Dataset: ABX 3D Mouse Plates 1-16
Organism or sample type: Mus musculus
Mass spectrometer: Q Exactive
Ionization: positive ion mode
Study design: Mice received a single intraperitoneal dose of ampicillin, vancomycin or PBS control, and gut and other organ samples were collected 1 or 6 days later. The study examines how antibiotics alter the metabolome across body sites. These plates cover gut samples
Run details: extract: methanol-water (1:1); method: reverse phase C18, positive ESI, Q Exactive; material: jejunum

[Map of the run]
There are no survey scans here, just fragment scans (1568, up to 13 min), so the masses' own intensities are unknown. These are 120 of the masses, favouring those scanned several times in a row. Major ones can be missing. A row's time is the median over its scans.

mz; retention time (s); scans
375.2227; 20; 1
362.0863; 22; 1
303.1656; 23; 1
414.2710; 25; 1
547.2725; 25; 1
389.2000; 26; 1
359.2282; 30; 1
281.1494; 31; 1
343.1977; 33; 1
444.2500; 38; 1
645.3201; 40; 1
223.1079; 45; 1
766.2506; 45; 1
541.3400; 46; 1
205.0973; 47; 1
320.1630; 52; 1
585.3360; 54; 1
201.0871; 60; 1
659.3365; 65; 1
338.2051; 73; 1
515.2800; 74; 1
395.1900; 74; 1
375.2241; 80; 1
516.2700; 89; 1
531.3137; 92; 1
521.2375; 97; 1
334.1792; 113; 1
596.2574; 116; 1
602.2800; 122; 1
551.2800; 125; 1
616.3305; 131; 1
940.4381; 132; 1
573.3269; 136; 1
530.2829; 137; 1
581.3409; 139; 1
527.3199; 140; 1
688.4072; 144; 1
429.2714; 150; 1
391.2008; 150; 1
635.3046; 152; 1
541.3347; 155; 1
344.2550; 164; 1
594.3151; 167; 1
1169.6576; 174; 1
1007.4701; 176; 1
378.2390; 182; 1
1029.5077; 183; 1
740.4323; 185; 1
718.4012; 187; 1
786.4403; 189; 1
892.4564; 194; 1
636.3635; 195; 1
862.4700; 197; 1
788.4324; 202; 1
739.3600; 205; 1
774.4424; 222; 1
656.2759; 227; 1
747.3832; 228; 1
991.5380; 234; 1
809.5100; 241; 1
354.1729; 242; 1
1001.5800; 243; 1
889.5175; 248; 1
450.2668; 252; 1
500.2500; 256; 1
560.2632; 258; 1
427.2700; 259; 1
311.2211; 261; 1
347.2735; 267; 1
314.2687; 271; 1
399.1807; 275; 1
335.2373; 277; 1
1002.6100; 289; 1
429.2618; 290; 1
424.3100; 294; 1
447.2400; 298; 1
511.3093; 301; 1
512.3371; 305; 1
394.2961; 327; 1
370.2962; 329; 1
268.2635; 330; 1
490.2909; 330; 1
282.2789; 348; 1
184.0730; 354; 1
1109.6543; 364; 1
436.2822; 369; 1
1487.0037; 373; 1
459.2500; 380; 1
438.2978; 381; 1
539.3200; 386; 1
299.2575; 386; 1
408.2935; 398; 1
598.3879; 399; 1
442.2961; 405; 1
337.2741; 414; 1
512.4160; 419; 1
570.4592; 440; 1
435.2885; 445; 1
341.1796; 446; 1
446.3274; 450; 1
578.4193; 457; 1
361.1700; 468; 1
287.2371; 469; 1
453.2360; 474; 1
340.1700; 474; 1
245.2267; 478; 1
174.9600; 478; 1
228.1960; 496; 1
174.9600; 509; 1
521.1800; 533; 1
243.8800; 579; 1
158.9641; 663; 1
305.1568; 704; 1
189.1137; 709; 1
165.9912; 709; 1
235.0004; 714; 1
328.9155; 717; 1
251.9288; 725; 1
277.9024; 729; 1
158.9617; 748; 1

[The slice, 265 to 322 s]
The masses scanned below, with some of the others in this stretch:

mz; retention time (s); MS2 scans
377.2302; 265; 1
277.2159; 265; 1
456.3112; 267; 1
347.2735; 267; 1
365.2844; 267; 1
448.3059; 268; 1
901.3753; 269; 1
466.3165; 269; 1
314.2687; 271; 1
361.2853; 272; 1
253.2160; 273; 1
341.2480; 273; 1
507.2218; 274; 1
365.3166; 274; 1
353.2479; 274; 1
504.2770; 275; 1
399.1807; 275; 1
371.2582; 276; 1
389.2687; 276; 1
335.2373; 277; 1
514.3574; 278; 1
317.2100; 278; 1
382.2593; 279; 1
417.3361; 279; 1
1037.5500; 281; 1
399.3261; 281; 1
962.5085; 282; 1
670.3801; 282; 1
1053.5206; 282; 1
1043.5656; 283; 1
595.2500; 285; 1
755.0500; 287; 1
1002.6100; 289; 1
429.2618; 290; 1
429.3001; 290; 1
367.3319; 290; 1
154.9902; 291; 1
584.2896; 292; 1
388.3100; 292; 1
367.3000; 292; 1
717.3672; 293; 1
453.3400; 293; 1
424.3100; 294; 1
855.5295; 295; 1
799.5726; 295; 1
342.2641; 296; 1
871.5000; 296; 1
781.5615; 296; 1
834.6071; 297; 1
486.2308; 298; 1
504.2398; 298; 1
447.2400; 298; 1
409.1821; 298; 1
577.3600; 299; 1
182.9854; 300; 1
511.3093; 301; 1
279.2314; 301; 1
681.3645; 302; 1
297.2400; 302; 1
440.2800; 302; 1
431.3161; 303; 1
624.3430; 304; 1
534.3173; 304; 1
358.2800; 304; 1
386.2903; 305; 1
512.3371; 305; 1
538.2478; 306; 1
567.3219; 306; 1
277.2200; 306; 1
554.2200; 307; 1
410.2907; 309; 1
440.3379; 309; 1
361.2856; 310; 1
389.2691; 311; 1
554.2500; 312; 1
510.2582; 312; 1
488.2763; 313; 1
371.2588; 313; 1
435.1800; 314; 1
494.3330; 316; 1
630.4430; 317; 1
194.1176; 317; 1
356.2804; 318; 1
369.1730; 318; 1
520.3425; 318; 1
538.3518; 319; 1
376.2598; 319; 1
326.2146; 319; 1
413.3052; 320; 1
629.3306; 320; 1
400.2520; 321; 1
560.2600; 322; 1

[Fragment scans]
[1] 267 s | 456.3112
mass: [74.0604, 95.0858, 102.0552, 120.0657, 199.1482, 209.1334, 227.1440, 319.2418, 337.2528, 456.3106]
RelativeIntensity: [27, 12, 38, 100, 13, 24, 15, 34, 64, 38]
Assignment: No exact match. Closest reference: Thr-UDCA, CC(O)C(NC(=O)CCC(C)C1CCC2C3C(O)CC4CC(O)CCC4(C)C3CCC12C)C(=O)O ([M+H-2H2O]+ 458.3265), shifted by -2.0157 (-H2). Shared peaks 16, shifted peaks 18. That gives C28H42NO4+. The scaffold is a hypothesis.
Peak assignments: 456.3106: C28H42NO4+ (precursor); 337.2528: C24H33O+; 319.2418: C24H31+; 227.1440: C16H19O+; 209.1334: C16H17+; 199.1482: C15H19+; 120.0657: C4H10NO3+; 102.0552: C4H8NO2+; 95.0858: C7H11+

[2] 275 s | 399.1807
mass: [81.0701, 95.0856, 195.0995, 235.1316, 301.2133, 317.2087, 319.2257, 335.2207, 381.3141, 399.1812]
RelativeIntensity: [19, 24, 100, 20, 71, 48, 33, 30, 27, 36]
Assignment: C18H32NaO6S+; most likely C18H32O6S as [M+Na]+. No structure assigned. Estimated probability 0.92.
Peak assignments: 399.1812: C18H32NaO6S+ (precursor); 335.2207: C18H32NaO4+ loss of O2S; 319.2257: C18H32NaO3+ loss of SO3; 317.2087: C18H30NaO3+ loss of H2O3S; 301.2133: C18H30NaO2+ loss of H2O4S; 235.1316: C12H20NaO3+; 195.0995: C9H16NaO3+; 95.0856: C7H11+; 81.0701: C6H9+

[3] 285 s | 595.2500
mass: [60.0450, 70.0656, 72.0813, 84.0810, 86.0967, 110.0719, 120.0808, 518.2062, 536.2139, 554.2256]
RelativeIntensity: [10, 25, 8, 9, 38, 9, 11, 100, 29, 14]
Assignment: Fragments with one fitting formula: 120.0808 C8H10N+, 86.0967 C5H12N+, 84.0810 C5H10N+, 72.0813 C4H10N+, 70.0656 C4H8N+, 60.0450 C2H6NO+. Possible markers: 86.0967 (leucine or isoleucine immonium), 70.0656 (proline immonium).

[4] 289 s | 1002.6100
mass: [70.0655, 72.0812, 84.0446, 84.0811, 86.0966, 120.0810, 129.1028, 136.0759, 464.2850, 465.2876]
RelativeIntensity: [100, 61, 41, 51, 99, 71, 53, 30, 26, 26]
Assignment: Fragments with one fitting formula: 136.0759 C8H10NO+, 120.0810 C8H10N+, 86.0966 C5H12N+, 84.0811 C5H10N+, 84.0446 C4H6NO+, 72.0812 C4H10N+, 70.0655 C4H8N+. Possible markers: 136.0759 (tyrosine immonium), 120.0810 (phenylalanine immonium), 86.0966 (leucine or isoleucine immonium).

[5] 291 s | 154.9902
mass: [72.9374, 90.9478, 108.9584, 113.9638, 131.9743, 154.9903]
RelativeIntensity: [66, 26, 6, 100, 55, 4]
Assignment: Likely inorganic or metal-containing ion. Estimated probability 0.80.

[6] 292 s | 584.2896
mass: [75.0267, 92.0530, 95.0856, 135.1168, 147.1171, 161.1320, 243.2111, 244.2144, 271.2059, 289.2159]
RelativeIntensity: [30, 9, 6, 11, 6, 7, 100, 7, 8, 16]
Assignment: Candidate ion formulas, none certain: C29H46NO9S+ 0.64. Under C29H46NO9S+: fragments: 289.2159 C19H29O2+, 271.2059 C19H27O+, 243.2111 C18H27+, 161.1320 C12H17+, 147.1171 C11H15+, 135.1168 C10H15+, 95.0856 C7H11+, 92.0530 C3H10NS+, 75.0267 C3H7S+.

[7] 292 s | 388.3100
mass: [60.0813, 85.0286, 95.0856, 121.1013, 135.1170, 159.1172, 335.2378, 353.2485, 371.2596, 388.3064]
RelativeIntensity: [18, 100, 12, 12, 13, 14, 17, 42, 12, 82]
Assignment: Fragments with one fitting formula: 159.1172 C12H15+, 135.1170 C10H15+, 121.1013 C9H13+, 95.0856 C7H11+, 85.0286 C4H5O2+, 60.0813 C3H10N+. Possible markers: 85.0286 (the acylcarnitine marker).

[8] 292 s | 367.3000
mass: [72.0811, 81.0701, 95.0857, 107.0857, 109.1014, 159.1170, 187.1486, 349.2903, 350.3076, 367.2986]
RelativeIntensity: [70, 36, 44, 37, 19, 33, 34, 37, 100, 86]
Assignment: The ion is C26H39O+. Estimated probability 0.93. Likely class: Steroids and steroid derivatives. A better scan would help confirm this.
Candidates for C26H42O3 [M+H-2H2O]+, with the chance of each: CCC(=O)CCC(C)C1CCC2C3C(O)C=C4CC(O)CCC4(C)C3CCC12C (in silico) 0.09; CC12CCC(O)CC1=CCC1C2CCC2(C)C(CCCC3(O)CCOC3)CCC12 0.04; none of these 0.87
Peak assignments: 367.2986: C26H39O+ (precursor); 349.2903: C26H37+ loss of H2O; 187.1486: C14H19+; 159.1170: C12H15+; 109.1014: C8H13+; 107.0857: C8H11+; 95.0857: C7H11+; 81.0701: C6H9+

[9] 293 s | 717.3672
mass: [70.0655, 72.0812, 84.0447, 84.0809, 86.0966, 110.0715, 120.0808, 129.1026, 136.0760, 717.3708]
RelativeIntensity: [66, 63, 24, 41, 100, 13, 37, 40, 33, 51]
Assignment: Fragments with one fitting formula: 136.0760 C8H10NO+, 120.0808 C8H10N+, 110.0715 C5H8N3+, 86.0966 C5H12N+, 84.0809 C5H10N+, 84.0447 C4H6NO+, 72.0812 C4H10N+, 70.0655 C4H8N+. Possible markers: 136.0760 (tyrosine immonium), 120.0808 (phenylalanine immonium), 86.0966 (leucine or isoleucine immonium). Candidate ion formulas, none certain: C30H57N2O17+ 0.12.

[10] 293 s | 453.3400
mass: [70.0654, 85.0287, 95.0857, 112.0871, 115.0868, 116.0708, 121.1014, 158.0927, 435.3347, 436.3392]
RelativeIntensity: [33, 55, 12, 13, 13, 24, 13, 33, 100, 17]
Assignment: Fragments with one fitting formula: 158.0927 C6H12N3O2+, 121.1014 C9H13+, 116.0708 C5H10NO2+, 115.0868 C5H11N2O+, 112.0871 C5H10N3+, 95.0857 C7H11+, 85.0287 C4H5O2+, 70.0654 C4H8N+. Possible markers: 70.0654 (proline immonium).

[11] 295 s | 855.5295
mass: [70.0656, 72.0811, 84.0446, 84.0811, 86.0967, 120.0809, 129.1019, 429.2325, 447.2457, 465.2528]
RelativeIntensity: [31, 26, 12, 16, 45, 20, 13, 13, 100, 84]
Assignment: Fragments with one fitting formula: 120.0809 C8H10N+, 86.0967 C5H12N+, 84.0811 C5H10N+, 84.0446 C4H6NO+, 72.0811 C4H10N+, 70.0656 C4H8N+. Possible markers: 120.0809 (phenylalanine immonium), 86.0967 (leucine or isoleucine immonium), 84.0811 (lysine or pipecolate immonium).

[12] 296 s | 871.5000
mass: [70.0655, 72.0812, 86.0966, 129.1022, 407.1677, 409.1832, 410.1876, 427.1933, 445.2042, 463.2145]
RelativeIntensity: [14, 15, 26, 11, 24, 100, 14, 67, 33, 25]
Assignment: Fragments with one fitting formula: 86.0966 C5H12N+, 72.0812 C4H10N+, 70.0655 C4H8N+. Possible markers: 86.0966 (leucine or isoleucine immonium).

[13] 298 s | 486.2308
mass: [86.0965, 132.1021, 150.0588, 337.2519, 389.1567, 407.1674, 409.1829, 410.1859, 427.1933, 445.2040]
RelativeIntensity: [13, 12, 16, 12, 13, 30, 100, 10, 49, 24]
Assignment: Candidate ion formulas, none certain: C27H36NO5S+ 0.75. Under C27H36NO5S+: peaks explained: 445.2040 C25H33O5S+, 427.1933 C25H31O4S+, 409.1829 C25H29O3S+, 407.1674 C25H27O3S+, 389.1567 C25H25O2S+, 337.2519 C24H33O+, 150.0588 C5H12NO2S+, 132.1021 C6H14NO2+, 86.0965 C5H12N+.

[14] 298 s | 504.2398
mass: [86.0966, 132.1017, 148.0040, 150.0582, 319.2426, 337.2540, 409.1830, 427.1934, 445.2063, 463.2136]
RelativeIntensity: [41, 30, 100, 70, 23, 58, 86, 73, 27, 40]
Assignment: Fragments with one fitting formula: 86.0966 C5H12N+. Possible markers: 86.0966 (leucine or isoleucine immonium). Candidate ion formulas, none certain: C25H39NNaO6S+ 0.16.

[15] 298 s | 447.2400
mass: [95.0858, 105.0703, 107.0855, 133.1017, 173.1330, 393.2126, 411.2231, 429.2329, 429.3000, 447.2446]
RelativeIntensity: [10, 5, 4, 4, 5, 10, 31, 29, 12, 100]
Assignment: Fragments with one fitting formula: 173.1330 C13H17+, 133.1017 C10H13+, 107.0855 C8H11+, 105.0703 C8H9+, 95.0858 C7H11+.

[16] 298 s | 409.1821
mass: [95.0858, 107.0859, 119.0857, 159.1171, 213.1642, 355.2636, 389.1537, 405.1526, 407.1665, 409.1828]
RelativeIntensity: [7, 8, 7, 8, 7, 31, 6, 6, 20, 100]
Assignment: Fragments with one fitting formula: 159.1171 C12H15+, 119.0857 C9H11+, 107.0859 C8H11+, 95.0858 C7H11+.

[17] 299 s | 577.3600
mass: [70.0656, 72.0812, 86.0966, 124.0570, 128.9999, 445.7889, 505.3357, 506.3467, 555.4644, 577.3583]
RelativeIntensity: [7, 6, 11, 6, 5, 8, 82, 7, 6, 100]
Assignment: Fragments with one fitting formula: 86.0966 C5H12N+, 72.0812 C4H10N+, 70.0656 C4H8N+.

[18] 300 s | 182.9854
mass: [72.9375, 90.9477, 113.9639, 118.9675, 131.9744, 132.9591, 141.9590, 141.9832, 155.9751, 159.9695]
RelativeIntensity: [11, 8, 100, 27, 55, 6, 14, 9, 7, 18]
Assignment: Likely inorganic or metal-containing ion. Estimated probability 0.80.

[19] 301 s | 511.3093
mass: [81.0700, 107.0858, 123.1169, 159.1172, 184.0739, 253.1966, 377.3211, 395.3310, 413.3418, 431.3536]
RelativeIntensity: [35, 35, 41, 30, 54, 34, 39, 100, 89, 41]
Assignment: Losses from the precursor: SO3 to 431.3536. Fragments with one fitting formula: 159.1172 C12H15+, 123.1169 C9H15+, 107.0858 C8H11+, 81.0700 C6H9+.

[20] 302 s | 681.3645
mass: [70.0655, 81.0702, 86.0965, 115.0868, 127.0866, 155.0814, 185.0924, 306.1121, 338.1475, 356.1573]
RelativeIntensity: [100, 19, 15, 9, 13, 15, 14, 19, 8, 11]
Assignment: Fragments with one fitting formula: 127.0866 C6H11N2O+, 115.0868 C5H11N2O+, 86.0965 C5H12N+, 81.0702 C6H9+, 70.0655 C4H8N+. Possible markers: 86.0965 (leucine or isoleucine immonium), 70.0655 (proline immonium).

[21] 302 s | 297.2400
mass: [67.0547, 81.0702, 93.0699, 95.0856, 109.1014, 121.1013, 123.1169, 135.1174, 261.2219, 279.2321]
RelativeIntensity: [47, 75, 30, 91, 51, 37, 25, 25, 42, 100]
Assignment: Fragments with one fitting formula: 95.0856 C7H11+, 93.0699 C7H9+, 81.0702 C6H9+, 67.0547 C5H7+.

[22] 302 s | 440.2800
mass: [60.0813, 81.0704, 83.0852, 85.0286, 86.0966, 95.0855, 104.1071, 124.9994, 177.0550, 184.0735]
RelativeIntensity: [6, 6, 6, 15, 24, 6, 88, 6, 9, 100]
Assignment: The ion is C20H43NO7P+. Estimated probability 1.00. Likely class: Glycerophospholipids.
Peak assignments: 184.0735: C5H15NO4P+; 177.0550: C10H9O3+; 124.9994: C2H6O4P+; 104.1071: C5H14NO+; 95.0855: C7H11+; 86.0966: C5H12N+; 85.0286: C4H5O2+; 83.0852: C6H11+; 81.0704: C6H9+; 60.0813: C3H10N+

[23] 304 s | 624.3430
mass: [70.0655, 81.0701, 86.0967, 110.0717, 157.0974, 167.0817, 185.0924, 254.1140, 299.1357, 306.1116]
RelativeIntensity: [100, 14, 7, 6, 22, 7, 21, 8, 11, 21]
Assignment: Fragments with one fitting formula: 167.0817 C8H11N2O2+, 157.0974 C7H13N2O2+, 86.0967 C5H12N+, 81.0701 C6H9+, 70.0655 C4H8N+. Possible markers: 70.0655 (proline immonium).

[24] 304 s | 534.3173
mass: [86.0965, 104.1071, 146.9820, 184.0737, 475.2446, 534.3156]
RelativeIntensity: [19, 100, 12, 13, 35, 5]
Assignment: Tentatively the lipid LPC 16:0;O (C24H50NO8P, [M+Na]+). Estimated probability 0.97.
Peak assignments: 534.3156: C24H50NNaO8P+ (precursor); 475.2446: C21H41NaO8P+ loss of C3H9N; 146.9820: C2H5NaO4P+; 104.1071: C5H14NO+; 86.0965: C5H12N+

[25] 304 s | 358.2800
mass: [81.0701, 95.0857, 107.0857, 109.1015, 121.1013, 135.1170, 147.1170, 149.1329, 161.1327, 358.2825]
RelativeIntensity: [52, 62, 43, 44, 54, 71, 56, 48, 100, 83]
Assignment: Fragments with one fitting formula: 149.1329 C11H17+, 147.1170 C11H15+, 135.1170 C10H15+, 121.1013 C9H13+, 109.1015 C8H13+, 107.0857 C8H11+, 95.0857 C7H11+, 81.0701 C6H9+.

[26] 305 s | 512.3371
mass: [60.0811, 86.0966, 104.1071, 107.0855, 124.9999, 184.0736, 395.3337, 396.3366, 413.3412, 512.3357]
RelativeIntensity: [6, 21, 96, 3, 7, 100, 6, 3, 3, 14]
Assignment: Elutes with scan 24, and the two masses fit one molecule, C24H50NO8P, as [M+Na]+ there and [M+H]+ here. Tentatively the lipid LPC 16:0;O (C24H50NO8P, [M+H]+). Estimated probability 0.97.
Peak assignments: 512.3357: C24H51NO8P+ (precursor); 184.0736: C5H15NO4P+; 124.9999: C2H6O4P+; 104.1071: C5H14NO+; 86.0966: C5H12N+; 60.0811: C3H10N+

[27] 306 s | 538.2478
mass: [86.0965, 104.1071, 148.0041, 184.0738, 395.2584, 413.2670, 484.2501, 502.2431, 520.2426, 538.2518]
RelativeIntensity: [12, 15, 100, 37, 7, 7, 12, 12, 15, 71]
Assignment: Fragments with one fitting formula: 104.1071 C5H14NO+, 86.0965 C5H12N+. Possible markers: 104.1071 (choline).

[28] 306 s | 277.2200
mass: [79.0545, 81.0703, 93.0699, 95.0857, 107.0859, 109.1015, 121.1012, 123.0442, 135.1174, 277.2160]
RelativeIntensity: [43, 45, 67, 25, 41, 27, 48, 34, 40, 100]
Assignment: Candidate ion formulas, none certain: C15H33O2S+ 0.29.

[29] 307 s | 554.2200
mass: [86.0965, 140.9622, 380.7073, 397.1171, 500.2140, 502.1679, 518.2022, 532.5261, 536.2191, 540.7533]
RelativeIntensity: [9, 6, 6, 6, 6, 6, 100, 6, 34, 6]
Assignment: Fragments with one fitting formula: 86.0965 C5H12N+.

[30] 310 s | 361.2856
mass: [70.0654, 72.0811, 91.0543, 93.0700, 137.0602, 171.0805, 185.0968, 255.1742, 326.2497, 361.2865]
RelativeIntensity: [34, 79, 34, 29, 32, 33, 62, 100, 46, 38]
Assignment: Best ion formula, uncertain: C22H37N2O2+. This ion alone may not settle the call. Estimated probability 0.66.
Peak assignments: 361.2865: C22H37N2O2+ (precursor); 326.2497: C22H32NO+ loss of H2O + NH3; 185.0968: C13H13O+; 171.0805: C12H11O+; 137.0602: C8H9O2+; 93.0700: C7H9+; 91.0543: C7H7+; 72.0811: C4H10N+; 70.0654: C4H8N+

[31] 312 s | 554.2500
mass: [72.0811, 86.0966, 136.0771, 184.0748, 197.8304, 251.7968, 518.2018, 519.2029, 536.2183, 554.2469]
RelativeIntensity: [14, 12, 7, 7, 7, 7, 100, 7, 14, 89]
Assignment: Fragments with one fitting formula: 86.0966 C5H12N+, 72.0811 C4H10N+.

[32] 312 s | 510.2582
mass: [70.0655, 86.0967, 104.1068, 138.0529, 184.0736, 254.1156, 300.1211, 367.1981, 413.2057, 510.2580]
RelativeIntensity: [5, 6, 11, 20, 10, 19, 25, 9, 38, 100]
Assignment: C26H37N3NaO6+; most likely C26H37N3O6 as [M+Na]+. No structure assigned. Estimated probability 0.76.
Peak assignments: 510.2580: C26H37N3NaO6+ (precursor); 413.2057: C21H30N2NaO5+ loss of C5H7NO; 367.1981: C20H28N2NaO3+; 300.1211: C15H19NNaO4+; 254.1156: C14H17NNaO2+; 138.0529: C5H9NNaO2+; 104.1068: C5H14NO+; 86.0967: C5H12N+; 70.0655: C4H8N+

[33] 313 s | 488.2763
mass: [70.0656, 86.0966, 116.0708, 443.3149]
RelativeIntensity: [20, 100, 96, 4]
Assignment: Elutes with scan 32, and the two masses fit one molecule, C26H37N3O6, as [M+Na]+ there and [M+H]+ here. The ion is then C26H38N3O6+.
Candidates for C26H37N3O6 [M+H]+, with the chance of each: CCC(C)C(NC(=O)C(=O)Cc1ccccc1)C(=O)NC(C(=O)N1CCCC1C(=O)O)C(C)CC (in silico) 0.09; CCC(C)C(NC(=O)C(CC(C)C)NC(=O)C(=O)Cc1ccccc1)C(=O)N1CCCC1C(=O)O (in silico) 0.03; none of these 0.88
Peak assignments: 116.0708: C5H10NO2+; 86.0966: C5H12N+; 70.0656: C4H8N+

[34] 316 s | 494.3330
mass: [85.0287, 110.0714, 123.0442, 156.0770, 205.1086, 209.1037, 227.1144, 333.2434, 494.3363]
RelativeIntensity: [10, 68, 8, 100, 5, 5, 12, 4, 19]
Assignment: Tentatively CCCCCCCCCCCCCC(=O)NCC(=O)NC(C)C(=O)NC(Cc1cnc[nH]1)C(=O)O or a related isomer (C25H43N5O5, [M+H]+). Estimated probability 0.65. Likely class: Polypeptides.
Peak assignments: 494.3363: C25H44N5O5+ (precursor); 333.2434: C21H33O3+; 227.1144: C9H15N4O3+; 209.1037: C9H13N4O2+; 205.1086: C10H13N4O+; 156.0770: C6H10N3O2+; 123.0442: C7H7O2+; 110.0714: C5H8N3+; 85.0287: C4H5O2+

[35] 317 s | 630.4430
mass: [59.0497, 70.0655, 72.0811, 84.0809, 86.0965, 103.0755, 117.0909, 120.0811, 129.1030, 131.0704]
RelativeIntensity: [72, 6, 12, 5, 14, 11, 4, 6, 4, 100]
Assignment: Best ion formula, uncertain: C30H64NO12+. Estimated probability 0.57.
Candidates for C30H60O12 [M+NH4]+, with the chance of each: CC(O)COC(C)COC(C)COC(C)COC(C)COC(C)COC(C)COC(C)COC(C)COC(C)C(=O)O (in silico) 0.07; CC(O)COC(C)COC(C)COC(C)COC(C)COC(C)COC(C)COC(C)COC(C)COCCC(=O)O 0.04; none of these 0.89
Peak assignments: 131.0704: C6H11O3+; 117.0909: C6H13O2+; 103.0755: C5H11O2+; 59.0497: C3H7O+

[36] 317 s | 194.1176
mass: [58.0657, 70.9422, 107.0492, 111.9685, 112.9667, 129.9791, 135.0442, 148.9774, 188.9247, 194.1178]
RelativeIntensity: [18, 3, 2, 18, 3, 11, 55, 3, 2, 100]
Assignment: C11H16NO2+; most likely C11H16NO2 as [M]+. No structure assigned. Estimated probability 0.73.
Candidates for C11H16NO2 [M]+, with the chance of each: (4-carboxyphenyl)methyl-trimethylazanium, C[N+](C)(C)Cc1ccc(C(=O)O)cc1 0.50; none of these 0.50
Peak assignments: 194.1178: C11H16NO2+ (precursor); 135.0442: C8H7O2+ loss of C3H9N; 58.0657: C3H8N+

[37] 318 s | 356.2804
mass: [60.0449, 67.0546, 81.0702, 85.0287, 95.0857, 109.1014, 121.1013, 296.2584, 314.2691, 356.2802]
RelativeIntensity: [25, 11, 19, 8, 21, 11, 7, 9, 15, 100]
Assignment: The ion is C20H38NO4+. Estimated probability 1.00.
Peak assignments: 356.2802: C20H38NO4+ (precursor); 314.2691: C18H36NO3+ loss of C2H2O; 296.2584: C18H34NO2+ loss of C2H4O2; 121.1013: C9H13+; 109.1014: C8H13+; 95.0857: C7H11+; 85.0287: C4H5O2+; 81.0702: C6H9+; 67.0546: C5H7+; 60.0449: C2H6NO+

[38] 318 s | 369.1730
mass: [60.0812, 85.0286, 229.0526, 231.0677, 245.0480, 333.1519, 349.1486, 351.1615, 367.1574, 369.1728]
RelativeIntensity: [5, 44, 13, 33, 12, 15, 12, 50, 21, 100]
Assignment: Reads as iron adduct ion (FeC18H33O4+). Estimated probability 0.64.

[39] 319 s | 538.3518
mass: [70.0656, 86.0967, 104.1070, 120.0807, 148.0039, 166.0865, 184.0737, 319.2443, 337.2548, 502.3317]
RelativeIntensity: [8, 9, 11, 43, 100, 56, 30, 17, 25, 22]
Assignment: Tentatively Phe-CA, CC(CCC(=O)NC(Cc1ccccc1)C(=O)O)C1CCC2C3C(O)CC4CC(O)CCC4(C)C3CC(O)C12C or a related isomer (C33H49NO6, [M+H-H2O]+). Estimated probability 0.53. Likely class: Steroids and steroid derivatives.
Candidates for C33H49NO6 [M+H-H2O]+, with the chance of each: Phe-CA, CC(CCC(=O)NC(Cc1ccccc1)C(=O)O)C1CCC2C3C(O)CC4CC(O)CCC4(C)C3CC(O)C12C 0.17; none of these 0.83
Peak assignments: 502.3317: C33H44NO3+ loss of 2 H2O; 166.0865: C9H12NO2+; 120.0807: C8H10N+; 104.1070: C5H14NO+; 86.0967: C5H12N+; 70.0656: C4H8N+

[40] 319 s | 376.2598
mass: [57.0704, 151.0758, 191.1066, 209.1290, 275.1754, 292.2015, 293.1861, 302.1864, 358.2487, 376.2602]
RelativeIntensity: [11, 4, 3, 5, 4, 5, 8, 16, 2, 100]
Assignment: Likely CC(C)(C)C(=O)Nc1cc(NC(=O)C(C)(C)C)cc(NC(=O)C(C)(C)C)c1 (C21H33N3O3, [M+H]+). Estimated probability 0.75.
Candidates for C21H33N3O3 [M+H]+, with the chance of each: CC(C)(C)C(=O)Nc1cc(NC(=O)C(C)(C)C)cc(NC(=O)C(C)(C)C)c1 0.75; none of these 0.25
Peak assignments: 376.2602: C21H34N3O3+ (precursor); 358.2487: C21H32N3O2+ loss of H2O; 302.1864: C17H24N3O2+ loss of C4H10O; 293.1861: C16H25N2O3+ loss of C5H9N; 292.2015: C16H26N3O2+ (*Nc1cc(NC(=O)C(C)(C)C)cc(NC(=O)C(C)(C)C)c1); 275.1754: C16H23N2O2+ (*c1cc(NC(=O)C(C)(C)C)cc(NC(=O)C(C)(C)C)c1); 209.1290: C11H17N2O2+; 191.1066: C12H15O2+; 151.0758: C9H11O2+; 57.0704: C4H9+ (*C(C)(C)C)

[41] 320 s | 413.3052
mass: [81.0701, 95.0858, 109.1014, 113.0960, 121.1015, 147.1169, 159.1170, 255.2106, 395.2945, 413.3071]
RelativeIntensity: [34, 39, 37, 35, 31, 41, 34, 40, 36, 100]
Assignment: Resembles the [M+H-2H2O]+ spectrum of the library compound (CC(C=CC(=O)O)C1CCC2C3C(O)CC4CC(O)CCC4(C)C3CCC12C, m/z 355.2632); the precursor differs by +C3H6O. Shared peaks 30, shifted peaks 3. Ion formula C27H41O3+. The formula is firmer than the structure.
Peak assignments: 413.3071: C27H41O3+ (precursor); 395.2945: C27H39O2+ loss of H2O; 255.2106: C19H27+; 159.1170: C12H15+; 147.1169: C11H15+; 121.1015: C9H13+; 109.1014: C8H13+; 95.0858: C7H11+

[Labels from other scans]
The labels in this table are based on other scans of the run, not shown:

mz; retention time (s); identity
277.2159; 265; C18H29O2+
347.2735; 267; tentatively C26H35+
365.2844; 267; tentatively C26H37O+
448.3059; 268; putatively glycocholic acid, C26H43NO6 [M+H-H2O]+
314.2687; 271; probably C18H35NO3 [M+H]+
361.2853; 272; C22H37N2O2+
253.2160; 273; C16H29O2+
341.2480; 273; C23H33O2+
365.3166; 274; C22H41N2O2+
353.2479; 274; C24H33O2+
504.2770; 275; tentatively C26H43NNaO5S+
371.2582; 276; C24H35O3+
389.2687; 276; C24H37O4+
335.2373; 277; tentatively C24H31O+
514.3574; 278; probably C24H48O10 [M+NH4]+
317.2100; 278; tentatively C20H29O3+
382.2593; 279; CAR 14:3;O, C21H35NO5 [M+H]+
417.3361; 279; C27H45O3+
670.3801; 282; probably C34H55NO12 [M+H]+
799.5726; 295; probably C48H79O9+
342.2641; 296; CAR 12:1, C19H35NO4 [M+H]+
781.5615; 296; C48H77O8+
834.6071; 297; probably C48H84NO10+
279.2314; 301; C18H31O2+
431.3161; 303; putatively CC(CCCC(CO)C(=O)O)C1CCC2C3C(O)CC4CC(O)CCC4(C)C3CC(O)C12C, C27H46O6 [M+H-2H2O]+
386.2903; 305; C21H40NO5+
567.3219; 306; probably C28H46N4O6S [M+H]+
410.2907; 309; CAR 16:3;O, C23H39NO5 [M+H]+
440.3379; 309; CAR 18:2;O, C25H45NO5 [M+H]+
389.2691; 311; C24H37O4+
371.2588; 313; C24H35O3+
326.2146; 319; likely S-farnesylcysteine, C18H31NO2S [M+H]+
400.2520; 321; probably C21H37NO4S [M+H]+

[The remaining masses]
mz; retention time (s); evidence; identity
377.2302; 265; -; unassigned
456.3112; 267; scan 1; C28H42NO4+
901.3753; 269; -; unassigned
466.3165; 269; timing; probably [M+H]+ of the molecule that gives 448.3059 (putatively glycocholic acid)
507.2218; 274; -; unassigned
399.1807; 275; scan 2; probably C18H32O6S [M+Na]+
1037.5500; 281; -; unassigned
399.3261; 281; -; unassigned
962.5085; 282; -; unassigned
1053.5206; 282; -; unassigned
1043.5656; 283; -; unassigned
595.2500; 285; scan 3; unassigned
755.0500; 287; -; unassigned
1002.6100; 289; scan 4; unassigned
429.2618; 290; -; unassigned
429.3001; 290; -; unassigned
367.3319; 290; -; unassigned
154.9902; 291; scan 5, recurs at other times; probably an inorganic or metal-containing ion (perhaps background, or a peak's tail)
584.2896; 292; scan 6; unassigned
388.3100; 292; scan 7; unassigned
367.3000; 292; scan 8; probably C26H39O+
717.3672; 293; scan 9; unassigned
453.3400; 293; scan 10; unassigned
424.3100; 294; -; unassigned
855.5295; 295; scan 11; unassigned
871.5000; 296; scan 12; unassigned
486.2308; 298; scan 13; unassigned
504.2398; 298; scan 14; unassigned
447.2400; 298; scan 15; unassigned
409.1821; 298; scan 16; unassigned
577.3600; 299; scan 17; unassigned
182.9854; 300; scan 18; probably an inorganic or metal-containing ion
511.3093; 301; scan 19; unassigned
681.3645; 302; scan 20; unassigned
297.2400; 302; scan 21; unassigned
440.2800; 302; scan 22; C20H43NO7P+
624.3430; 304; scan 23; unassigned
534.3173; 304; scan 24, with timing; probably [M+Na]+ of the molecule that gives 512.3371 (tentatively LPC 16:0;O)
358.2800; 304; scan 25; unassigned
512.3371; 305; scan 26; tentatively LPC 16:0;O, C24H50NO8P [M+H]+
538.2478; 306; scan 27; unassigned
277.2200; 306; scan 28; unassigned
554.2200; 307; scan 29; unassigned
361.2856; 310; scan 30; tentatively C22H37N2O2+
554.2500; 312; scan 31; unassigned
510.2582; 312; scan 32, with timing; probably [M+Na]+ of the molecule that gives 488.2763 (C26H37N3O6)
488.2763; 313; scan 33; probably C26H37N3O6 [M+H]+
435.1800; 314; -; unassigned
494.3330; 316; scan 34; tentatively CCCCCCCCCCCCCC(=O)NCC(=O)NC(C)C(=O)NC(Cc1cnc[nH]1)C(=O)O or an isomer, C25H43N5O5 [M+H]+
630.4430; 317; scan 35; tentatively C30H64NO12+
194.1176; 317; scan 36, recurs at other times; probably C11H16NO2 [M]+ (perhaps background, or a peak's tail)
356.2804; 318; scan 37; C20H38NO4+
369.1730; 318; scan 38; probably an iron adduct ion
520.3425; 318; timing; probably [M+H-2H2O]+ of the molecule that gives 538.3518 (tentatively Phe-CA or an isomer)
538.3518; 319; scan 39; tentatively Phe-CA or an isomer, C33H49NO6 [M+H-H2O]+
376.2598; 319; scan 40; likely CC(C)(C)C(=O)Nc1cc(NC(=O)C(C)(C)C)cc(NC(=O)C(C)(C)C)c1, C21H33N3O3 [M+H]+, usually a lab contaminant
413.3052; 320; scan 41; C27H41O3+
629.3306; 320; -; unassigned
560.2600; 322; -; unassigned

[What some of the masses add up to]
- At 268 s, 2 masses probably come from one molecule, putatively glycocholic acid (C26H43NO6): 448.3059 [M+H-H2O]+ and 466.3165 [M+H]+.
- At 305 s, 2 masses probably come from one molecule, tentatively LPC 16:0;O (C24H50NO8P): 512.3371 [M+H]+ and 534.3173 [M+Na]+.
- At 313 s, 2 masses probably come from one molecule, C26H37N3O6: 488.2763 [M+H]+ and 510.2582 [M+Na]+.
- At 319 s, 2 masses probably come from one molecule, tentatively Phe-CA or an isomer (C33H49NO6): 538.3518 [M+H-H2O]+ and 520.3425 [M+H-2H2O]+.